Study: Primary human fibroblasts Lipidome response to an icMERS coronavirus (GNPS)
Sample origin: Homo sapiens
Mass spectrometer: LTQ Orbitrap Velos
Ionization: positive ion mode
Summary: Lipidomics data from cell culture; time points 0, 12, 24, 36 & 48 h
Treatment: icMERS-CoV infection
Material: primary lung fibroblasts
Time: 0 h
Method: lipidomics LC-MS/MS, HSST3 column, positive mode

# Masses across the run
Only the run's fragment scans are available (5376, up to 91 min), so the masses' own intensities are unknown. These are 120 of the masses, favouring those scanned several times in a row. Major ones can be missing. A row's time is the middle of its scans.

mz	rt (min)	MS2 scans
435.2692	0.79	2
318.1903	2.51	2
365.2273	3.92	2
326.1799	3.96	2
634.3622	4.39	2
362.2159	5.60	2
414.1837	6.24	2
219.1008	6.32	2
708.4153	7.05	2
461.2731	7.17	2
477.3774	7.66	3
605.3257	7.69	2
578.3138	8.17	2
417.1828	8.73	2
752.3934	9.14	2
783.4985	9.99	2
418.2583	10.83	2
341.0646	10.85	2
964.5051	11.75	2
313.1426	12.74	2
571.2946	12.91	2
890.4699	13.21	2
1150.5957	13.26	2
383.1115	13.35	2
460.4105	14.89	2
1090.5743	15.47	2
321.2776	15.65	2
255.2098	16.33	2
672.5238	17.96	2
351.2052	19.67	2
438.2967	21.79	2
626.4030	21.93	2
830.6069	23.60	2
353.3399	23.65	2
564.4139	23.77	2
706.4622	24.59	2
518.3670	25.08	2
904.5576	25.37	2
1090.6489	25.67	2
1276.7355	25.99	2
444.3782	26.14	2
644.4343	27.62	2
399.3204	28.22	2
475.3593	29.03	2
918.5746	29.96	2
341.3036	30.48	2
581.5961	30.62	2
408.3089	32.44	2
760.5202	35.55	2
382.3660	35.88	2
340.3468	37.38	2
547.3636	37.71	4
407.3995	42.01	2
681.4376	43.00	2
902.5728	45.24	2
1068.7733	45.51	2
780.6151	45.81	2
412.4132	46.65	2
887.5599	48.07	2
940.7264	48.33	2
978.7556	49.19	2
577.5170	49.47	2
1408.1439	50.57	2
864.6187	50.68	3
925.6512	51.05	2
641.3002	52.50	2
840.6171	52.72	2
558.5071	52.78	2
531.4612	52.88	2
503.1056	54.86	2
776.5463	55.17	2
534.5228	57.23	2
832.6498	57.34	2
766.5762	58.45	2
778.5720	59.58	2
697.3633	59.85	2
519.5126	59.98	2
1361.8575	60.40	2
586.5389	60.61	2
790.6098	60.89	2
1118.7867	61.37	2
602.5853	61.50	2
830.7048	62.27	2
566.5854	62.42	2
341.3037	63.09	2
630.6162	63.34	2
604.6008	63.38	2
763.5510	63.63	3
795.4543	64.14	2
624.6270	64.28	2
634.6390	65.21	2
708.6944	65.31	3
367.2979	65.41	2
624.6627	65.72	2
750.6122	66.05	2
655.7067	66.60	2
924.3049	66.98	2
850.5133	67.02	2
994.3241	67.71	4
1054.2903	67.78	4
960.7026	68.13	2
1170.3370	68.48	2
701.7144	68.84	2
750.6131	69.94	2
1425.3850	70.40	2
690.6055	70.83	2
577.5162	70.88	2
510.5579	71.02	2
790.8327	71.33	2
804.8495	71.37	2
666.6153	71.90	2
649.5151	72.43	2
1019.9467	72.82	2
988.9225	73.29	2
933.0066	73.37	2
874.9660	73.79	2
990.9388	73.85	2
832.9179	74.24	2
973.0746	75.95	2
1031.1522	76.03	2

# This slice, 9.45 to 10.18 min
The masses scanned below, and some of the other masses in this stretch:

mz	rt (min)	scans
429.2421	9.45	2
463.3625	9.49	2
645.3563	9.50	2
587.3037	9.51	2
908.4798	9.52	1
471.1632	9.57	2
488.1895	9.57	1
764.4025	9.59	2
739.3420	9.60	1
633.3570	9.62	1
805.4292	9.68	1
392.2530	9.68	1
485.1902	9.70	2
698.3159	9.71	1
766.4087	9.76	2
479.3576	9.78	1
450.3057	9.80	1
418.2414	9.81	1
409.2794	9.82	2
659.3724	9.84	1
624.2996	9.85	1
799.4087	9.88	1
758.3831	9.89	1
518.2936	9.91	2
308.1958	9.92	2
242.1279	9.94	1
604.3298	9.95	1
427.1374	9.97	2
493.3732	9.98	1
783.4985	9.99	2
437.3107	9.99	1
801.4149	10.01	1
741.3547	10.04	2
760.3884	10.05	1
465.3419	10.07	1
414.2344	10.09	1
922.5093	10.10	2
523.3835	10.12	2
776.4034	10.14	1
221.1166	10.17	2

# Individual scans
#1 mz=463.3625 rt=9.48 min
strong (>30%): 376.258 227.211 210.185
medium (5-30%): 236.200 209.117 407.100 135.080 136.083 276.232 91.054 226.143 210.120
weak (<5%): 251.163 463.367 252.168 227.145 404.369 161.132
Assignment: Low-mass fragments fit 135.080 C9H11O+, 91.054 C7H7+. Tentative formulas, best first: C26H47N4O3+, score 0.46.

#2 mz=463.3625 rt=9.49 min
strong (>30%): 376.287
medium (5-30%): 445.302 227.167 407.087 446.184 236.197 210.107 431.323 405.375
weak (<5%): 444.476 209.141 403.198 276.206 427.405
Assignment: Tentative formulas, best first: C26H47N4O3+, score 0.12.

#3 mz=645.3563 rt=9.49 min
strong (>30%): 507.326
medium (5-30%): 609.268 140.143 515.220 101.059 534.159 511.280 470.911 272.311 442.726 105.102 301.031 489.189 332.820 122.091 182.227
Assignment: Low-mass fragments fit 140.143 C9H18N+, 105.102 C4H13N2O+.

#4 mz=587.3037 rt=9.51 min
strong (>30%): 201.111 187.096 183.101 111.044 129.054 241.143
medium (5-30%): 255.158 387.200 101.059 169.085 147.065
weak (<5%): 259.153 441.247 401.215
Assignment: Ion formula probably C29H47O12+.
Peak assignments:
- m/z 101.059 C5H9O2+
- m/z 111.044 C6H7O2+
- m/z 129.054 C6H9O3+
- m/z 147.065 C6H11O4+
- m/z 169.085 C9H13O3+
- m/z 183.101 C10H15O3+
- m/z 187.096 C9H15O4+
- m/z 201.111 C10H17O4+
- m/z 241.143 C13H21O4+
- m/z 255.158 C14H23O4+
- m/z 259.153 C13H23O5+
- m/z 387.200 C19H31O8+

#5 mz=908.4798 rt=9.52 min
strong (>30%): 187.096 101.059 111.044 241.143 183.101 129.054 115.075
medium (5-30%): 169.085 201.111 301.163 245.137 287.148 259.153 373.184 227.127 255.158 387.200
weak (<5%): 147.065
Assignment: Low-mass fragments fit 129.054 C6H9O3+, 115.075 C6H11O2+, 111.044 C6H7O2+, 101.059 C5H9O2+.

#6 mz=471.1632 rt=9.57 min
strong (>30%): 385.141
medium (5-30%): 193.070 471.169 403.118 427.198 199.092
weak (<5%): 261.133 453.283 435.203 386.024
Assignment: Ion formula probably C25H27O9+. Another ion of the same compound would help confirm this.

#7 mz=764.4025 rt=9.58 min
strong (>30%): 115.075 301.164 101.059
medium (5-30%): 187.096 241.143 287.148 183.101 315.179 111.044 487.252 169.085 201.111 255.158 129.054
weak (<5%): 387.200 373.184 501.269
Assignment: Ion formula probably C36H62NO16+.
Peak assignments:
- m/z 101.059 C5H9O2+
- m/z 111.044 C6H7O2+
- m/z 115.075 C6H11O2+
- m/z 129.054 C6H9O3+
- m/z 169.085 C9H13O3+
- m/z 183.101 C10H15O3+
- m/z 187.096 C9H15O4+
- m/z 201.111 C10H17O4+
- m/z 241.143 C13H21O4+
- m/z 255.158 C14H23O4+
- m/z 287.148 C14H23O6+
- m/z 301.164 C15H25O6+
- m/z 315.179 C16H27O6+
- m/z 387.200 C19H31O8+
- m/z 487.252 C24H39O10+

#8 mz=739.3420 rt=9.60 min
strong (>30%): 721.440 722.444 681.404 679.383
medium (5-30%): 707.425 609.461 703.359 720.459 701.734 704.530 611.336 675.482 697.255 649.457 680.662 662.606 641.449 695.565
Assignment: Ion formula probably C42H52NaO10+. Some main peaks are unassigned, so the spectrum may be mixed.

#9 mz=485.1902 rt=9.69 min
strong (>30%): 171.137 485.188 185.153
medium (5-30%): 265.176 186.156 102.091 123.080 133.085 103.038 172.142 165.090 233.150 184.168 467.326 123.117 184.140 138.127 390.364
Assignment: Ion formula probably C25H29N2O8+. Another ion of the same compound would help confirm this.
Peak assignments:
- m/z 102.091 C5H12NO+
- m/z 103.038 C4H7O3+
- m/z 123.080 C8H11O+
- m/z 123.117 C9H15+
- m/z 133.085 C6H13O3+
- m/z 138.127 C9H16N+
- m/z 165.090 C10H13O2+
- m/z 171.137 C10H19O2+
- m/z 185.153 C11H21O2+
- m/z 485.188 C25H29N2O8+ precursor

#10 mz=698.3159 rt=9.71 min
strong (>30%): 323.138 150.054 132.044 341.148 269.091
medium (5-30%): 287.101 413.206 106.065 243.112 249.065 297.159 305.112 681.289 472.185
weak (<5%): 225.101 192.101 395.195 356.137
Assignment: Low-mass fragments fit 106.065 C7H8N+.

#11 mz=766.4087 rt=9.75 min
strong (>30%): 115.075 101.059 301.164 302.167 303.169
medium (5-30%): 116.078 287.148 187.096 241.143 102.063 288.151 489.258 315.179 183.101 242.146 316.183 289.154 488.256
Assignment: Low-mass fragments fit 115.075 C6H11O2+, 101.059 C5H9O2+.

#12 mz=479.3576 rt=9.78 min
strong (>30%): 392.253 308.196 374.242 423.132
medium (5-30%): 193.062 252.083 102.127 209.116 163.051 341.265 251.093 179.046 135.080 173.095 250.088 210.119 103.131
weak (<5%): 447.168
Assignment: Low-mass fragments fit 135.080 C9H11O+, 102.127 C6H16N+.

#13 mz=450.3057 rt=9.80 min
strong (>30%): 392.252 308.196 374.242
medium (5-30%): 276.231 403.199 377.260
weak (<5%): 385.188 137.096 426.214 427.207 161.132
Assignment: Unknown.

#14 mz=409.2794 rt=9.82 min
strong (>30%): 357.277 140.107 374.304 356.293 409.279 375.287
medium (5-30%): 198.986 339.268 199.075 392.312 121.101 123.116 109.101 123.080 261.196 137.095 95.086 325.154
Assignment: Low-mass fragments fit 140.107 C8H14NO+, 123.116 C9H15+, 123.080 C8H11O+, 121.101 C9H13+, 109.101 C8H13+, 95.086 C7H11+.

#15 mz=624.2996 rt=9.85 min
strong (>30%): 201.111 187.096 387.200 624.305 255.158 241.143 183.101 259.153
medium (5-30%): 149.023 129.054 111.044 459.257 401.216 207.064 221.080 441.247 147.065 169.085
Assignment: Tentative formulas, best first: C31H46NO12+, score 0.84. Under C31H46NO12+: assigned ions: 459.257 C23H39O9+, 441.247 C23H37O8+, 401.216 C20H33O8+, 387.200 C19H31O8+, 259.153 C13H23O5+, 255.158 C14H23O4+, 241.143 C13H21O4+, 221.080 C12H13O4+, 207.064 C11H11O4+, 201.111 C10H17O4+, 187.096 C9H15O4+, 183.101 C10H15O3+, 169.085 C9H13O3+, 149.023 C8H5O3+, 147.065 C6H11O4+, 129.054 C6H9O3+, 111.044 C6H7O2+.

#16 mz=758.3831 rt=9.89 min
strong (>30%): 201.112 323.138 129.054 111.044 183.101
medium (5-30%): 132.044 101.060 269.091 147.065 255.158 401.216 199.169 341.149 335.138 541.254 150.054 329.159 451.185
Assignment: Low-mass fragments fit 147.065 C6H11O4+, 129.054 C6H9O3+, 111.044 C6H7O2+, 101.060 C5H9O2+. Tentative formulas, best first: C39H56N3O12+, score 0.36.

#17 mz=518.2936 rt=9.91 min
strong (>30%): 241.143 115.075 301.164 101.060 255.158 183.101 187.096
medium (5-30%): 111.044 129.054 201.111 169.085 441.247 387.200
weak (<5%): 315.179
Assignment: Likely formula C25H40O10 ([M+NH4]+, ion C25H44NO10+).
Peak assignments:
- m/z 101.060 C5H9O2+
- m/z 111.044 C6H7O2+
- m/z 115.075 C6H11O2+
- m/z 129.054 C6H9O3+
- m/z 169.085 C9H13O3+
- m/z 183.101 C10H15O3+
- m/z 187.096 C9H15O4+
- m/z 201.111 C10H17O4+
- m/z 241.143 C13H21O4+
- m/z 255.158 C14H23O4+
- m/z 301.164 C15H25O6+
- m/z 315.179 C16H27O6+
- m/z 387.200 C19H31O8+ (loss of C6H13NO2)
- m/z 441.247 C23H37O8+ (loss of C2H7NO2)

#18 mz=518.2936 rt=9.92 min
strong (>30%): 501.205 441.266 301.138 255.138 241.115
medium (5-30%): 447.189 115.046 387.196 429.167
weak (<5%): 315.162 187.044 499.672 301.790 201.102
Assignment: Ion formula probably C25H44NO10+. A better scan would help confirm this.

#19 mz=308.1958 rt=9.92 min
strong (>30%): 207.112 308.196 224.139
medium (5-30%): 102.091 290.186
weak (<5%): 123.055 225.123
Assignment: Likely formula C16H25N3O3 ([M+H]+, ion C16H26N3O3+).
Peak assignments:
- m/z 102.091 C5H12NO+
- m/z 123.055 C6H7N2O+ (loss of C10H19NO2)
- m/z 207.112 C11H15N2O2+ (loss of C5H11NO)
- m/z 224.139 C11H18N3O2+ (loss of C5H8O)
- m/z 290.186 C16H24N3O2+ (loss of H2O)
- m/z 308.196 C16H26N3O3+ precursor

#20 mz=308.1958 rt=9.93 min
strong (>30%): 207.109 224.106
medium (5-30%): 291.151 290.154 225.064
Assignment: Ion formula probably C16H26N3O3+. A better scan would help confirm this. Some main peaks are unassigned, so the spectrum may be mixed.

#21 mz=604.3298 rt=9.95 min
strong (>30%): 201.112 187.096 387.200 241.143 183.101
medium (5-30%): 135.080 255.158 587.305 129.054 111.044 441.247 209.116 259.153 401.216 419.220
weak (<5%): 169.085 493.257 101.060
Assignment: Ion formula probably C29H50NO12+.
Peak assignments:
- m/z 101.060 C5H9O2+
- m/z 111.044 C6H7O2+
- m/z 129.054 C6H9O3+
- m/z 135.080 C9H11O+
- m/z 169.085 C9H13O3+
- m/z 183.101 C10H15O3+
- m/z 187.096 C9H15O4+
- m/z 201.112 C10H17O4+
- m/z 209.116 C12H17O3+
- m/z 241.143 C13H21O4+
- m/z 255.158 C14H23O4+
- m/z 259.153 C13H23O5+
- m/z 387.200 C19H31O8+
- m/z 401.216 C20H33O8+
- m/z 441.247 C23H37O8+ (loss of C6H13NO4)
- m/z 587.305 C29H47O12+ (loss of NH3)

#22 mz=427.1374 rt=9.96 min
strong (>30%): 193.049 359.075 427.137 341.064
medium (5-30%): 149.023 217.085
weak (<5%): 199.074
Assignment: Ion formula probably C23H23O8+.
Peak assignments:
- m/z 149.023 C8H5O3+
- m/z 193.049 C10H9O4+
- m/z 199.074 C13H11O2+
- m/z 217.085 C13H13O3+
- m/z 341.064 C18H13O7+ (loss of C5H10O)
- m/z 359.075 C18H15O8+ (loss of C5H8)
- m/z 427.137 C23H23O8+ precursor

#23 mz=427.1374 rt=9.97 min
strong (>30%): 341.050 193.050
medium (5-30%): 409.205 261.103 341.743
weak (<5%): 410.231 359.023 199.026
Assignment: Ion formula probably C23H23O8+. A better scan would help confirm this. Some main peaks are unassigned, so the spectrum may be mixed.

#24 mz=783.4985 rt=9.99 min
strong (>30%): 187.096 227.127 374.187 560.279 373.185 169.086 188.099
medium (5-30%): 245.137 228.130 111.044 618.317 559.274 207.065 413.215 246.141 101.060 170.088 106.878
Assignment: Ion formula probably C44H72NaO10+.
Peak assignments:
- m/z 101.060 C5H9O2+
- m/z 111.044 C6H7O2+
- m/z 169.086 C9H13O3+
- m/z 187.096 C9H15O4+
- m/z 207.065 C11H11O4+
- m/z 227.127 C12H19O4+
- m/z 245.137 C12H21O5+
- m/z 373.185 C18H29O8+
- m/z 374.187 C25H26O3+•

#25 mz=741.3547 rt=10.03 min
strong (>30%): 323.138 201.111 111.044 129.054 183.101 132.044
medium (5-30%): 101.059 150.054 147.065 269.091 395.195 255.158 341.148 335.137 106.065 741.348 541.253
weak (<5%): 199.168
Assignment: Low-mass fragments fit 129.054 C6H9O3+, 111.044 C6H7O2+, 106.065 C7H8N+, 101.059 C5H9O2+.

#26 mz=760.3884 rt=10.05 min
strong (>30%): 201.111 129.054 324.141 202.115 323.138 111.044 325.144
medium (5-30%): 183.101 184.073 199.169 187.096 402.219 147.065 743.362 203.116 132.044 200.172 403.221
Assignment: Neutral losses: NH3 to 743.362. Low-mass fragments fit 129.054 C6H9O3+, 111.044 C6H7O2+.

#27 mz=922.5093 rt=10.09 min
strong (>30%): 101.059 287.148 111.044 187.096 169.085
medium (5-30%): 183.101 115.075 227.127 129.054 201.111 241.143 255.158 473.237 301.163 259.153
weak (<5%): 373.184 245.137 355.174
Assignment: Low-mass fragments fit 129.054 C6H9O3+, 115.075 C6H11O2+, 111.044 C6H7O2+, 101.059 C5H9O2+.

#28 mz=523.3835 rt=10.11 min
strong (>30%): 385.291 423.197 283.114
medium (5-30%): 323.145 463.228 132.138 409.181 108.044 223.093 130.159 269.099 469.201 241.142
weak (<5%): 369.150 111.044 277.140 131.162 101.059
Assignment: Low-mass fragments fit 132.138 C7H18NO+, 130.159 C8H20N+, 108.044 C6H6NO+.

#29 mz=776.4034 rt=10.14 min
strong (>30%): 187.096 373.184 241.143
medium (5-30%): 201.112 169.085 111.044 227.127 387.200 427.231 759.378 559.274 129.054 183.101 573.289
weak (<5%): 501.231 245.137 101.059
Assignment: Likely formula C37H58O16 ([M+NH4]+, ion C37H62NO16+).
Peak assignments:
- m/z 111.044 C6H7O2+
- m/z 129.054 C6H9O3+
- m/z 169.085 C9H13O3+
- m/z 183.101 C10H15O3+
- m/z 187.096 C9H15O4+
- m/z 201.112 C10H17O4+
- m/z 227.127 C12H19O4+
- m/z 241.143 C13H21O4+
- m/z 245.137 C12H21O5+
- m/z 373.184 C18H29O8+
- m/z 387.200 C19H31O8+
- m/z 427.231 C22H35O8+
- m/z 501.231 C24H37O11+
- m/z 559.274 C27H43O12+
- m/z 573.289 C28H45O12+
- m/z 759.378 C37H59O16+ (loss of NH3)

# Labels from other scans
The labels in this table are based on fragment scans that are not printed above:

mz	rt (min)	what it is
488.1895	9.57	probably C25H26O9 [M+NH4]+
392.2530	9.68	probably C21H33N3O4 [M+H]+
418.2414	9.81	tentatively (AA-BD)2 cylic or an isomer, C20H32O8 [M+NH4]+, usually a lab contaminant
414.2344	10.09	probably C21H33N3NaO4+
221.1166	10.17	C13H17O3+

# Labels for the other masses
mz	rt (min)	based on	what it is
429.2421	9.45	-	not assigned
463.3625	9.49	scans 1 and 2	not assigned
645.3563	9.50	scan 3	not assigned
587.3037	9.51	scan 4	tentatively C29H47O12+
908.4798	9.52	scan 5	not assigned
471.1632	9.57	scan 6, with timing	probably [M+H]+ of the molecule that gives 488.1895 (C25H26O9)
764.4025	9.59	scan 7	tentatively C36H62NO16+
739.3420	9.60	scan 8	tentatively C42H52NaO10+ (the spectrum may be mixed)
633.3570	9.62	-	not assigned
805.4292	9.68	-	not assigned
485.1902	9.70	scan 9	tentatively C25H29N2O8+
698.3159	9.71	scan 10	not assigned
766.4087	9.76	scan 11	not assigned
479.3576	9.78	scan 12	not assigned
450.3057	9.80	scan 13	not assigned
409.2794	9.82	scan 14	not assigned
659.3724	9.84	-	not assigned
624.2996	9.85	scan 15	not assigned
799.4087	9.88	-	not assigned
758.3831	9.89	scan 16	not assigned
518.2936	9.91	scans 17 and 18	probably C25H40O10 [M+NH4]+
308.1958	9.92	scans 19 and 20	probably C16H25N3O3 [M+H]+
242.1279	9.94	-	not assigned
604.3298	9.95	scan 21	tentatively C29H50NO12+
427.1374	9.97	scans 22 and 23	tentatively C23H23O8+
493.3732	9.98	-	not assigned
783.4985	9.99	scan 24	tentatively C44H72NaO10+
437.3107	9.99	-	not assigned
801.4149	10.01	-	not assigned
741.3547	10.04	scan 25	not assigned
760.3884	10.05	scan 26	not assigned
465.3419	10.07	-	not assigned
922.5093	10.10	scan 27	not assigned
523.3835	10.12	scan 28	not assigned
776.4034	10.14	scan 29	probably C37H58O16 [M+NH4]+

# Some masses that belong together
- At 9.57 min, 2 masses probably come from one molecule, C25H26O9: 488.1895 [M+NH4]+ and 471.1632 [M+H]+.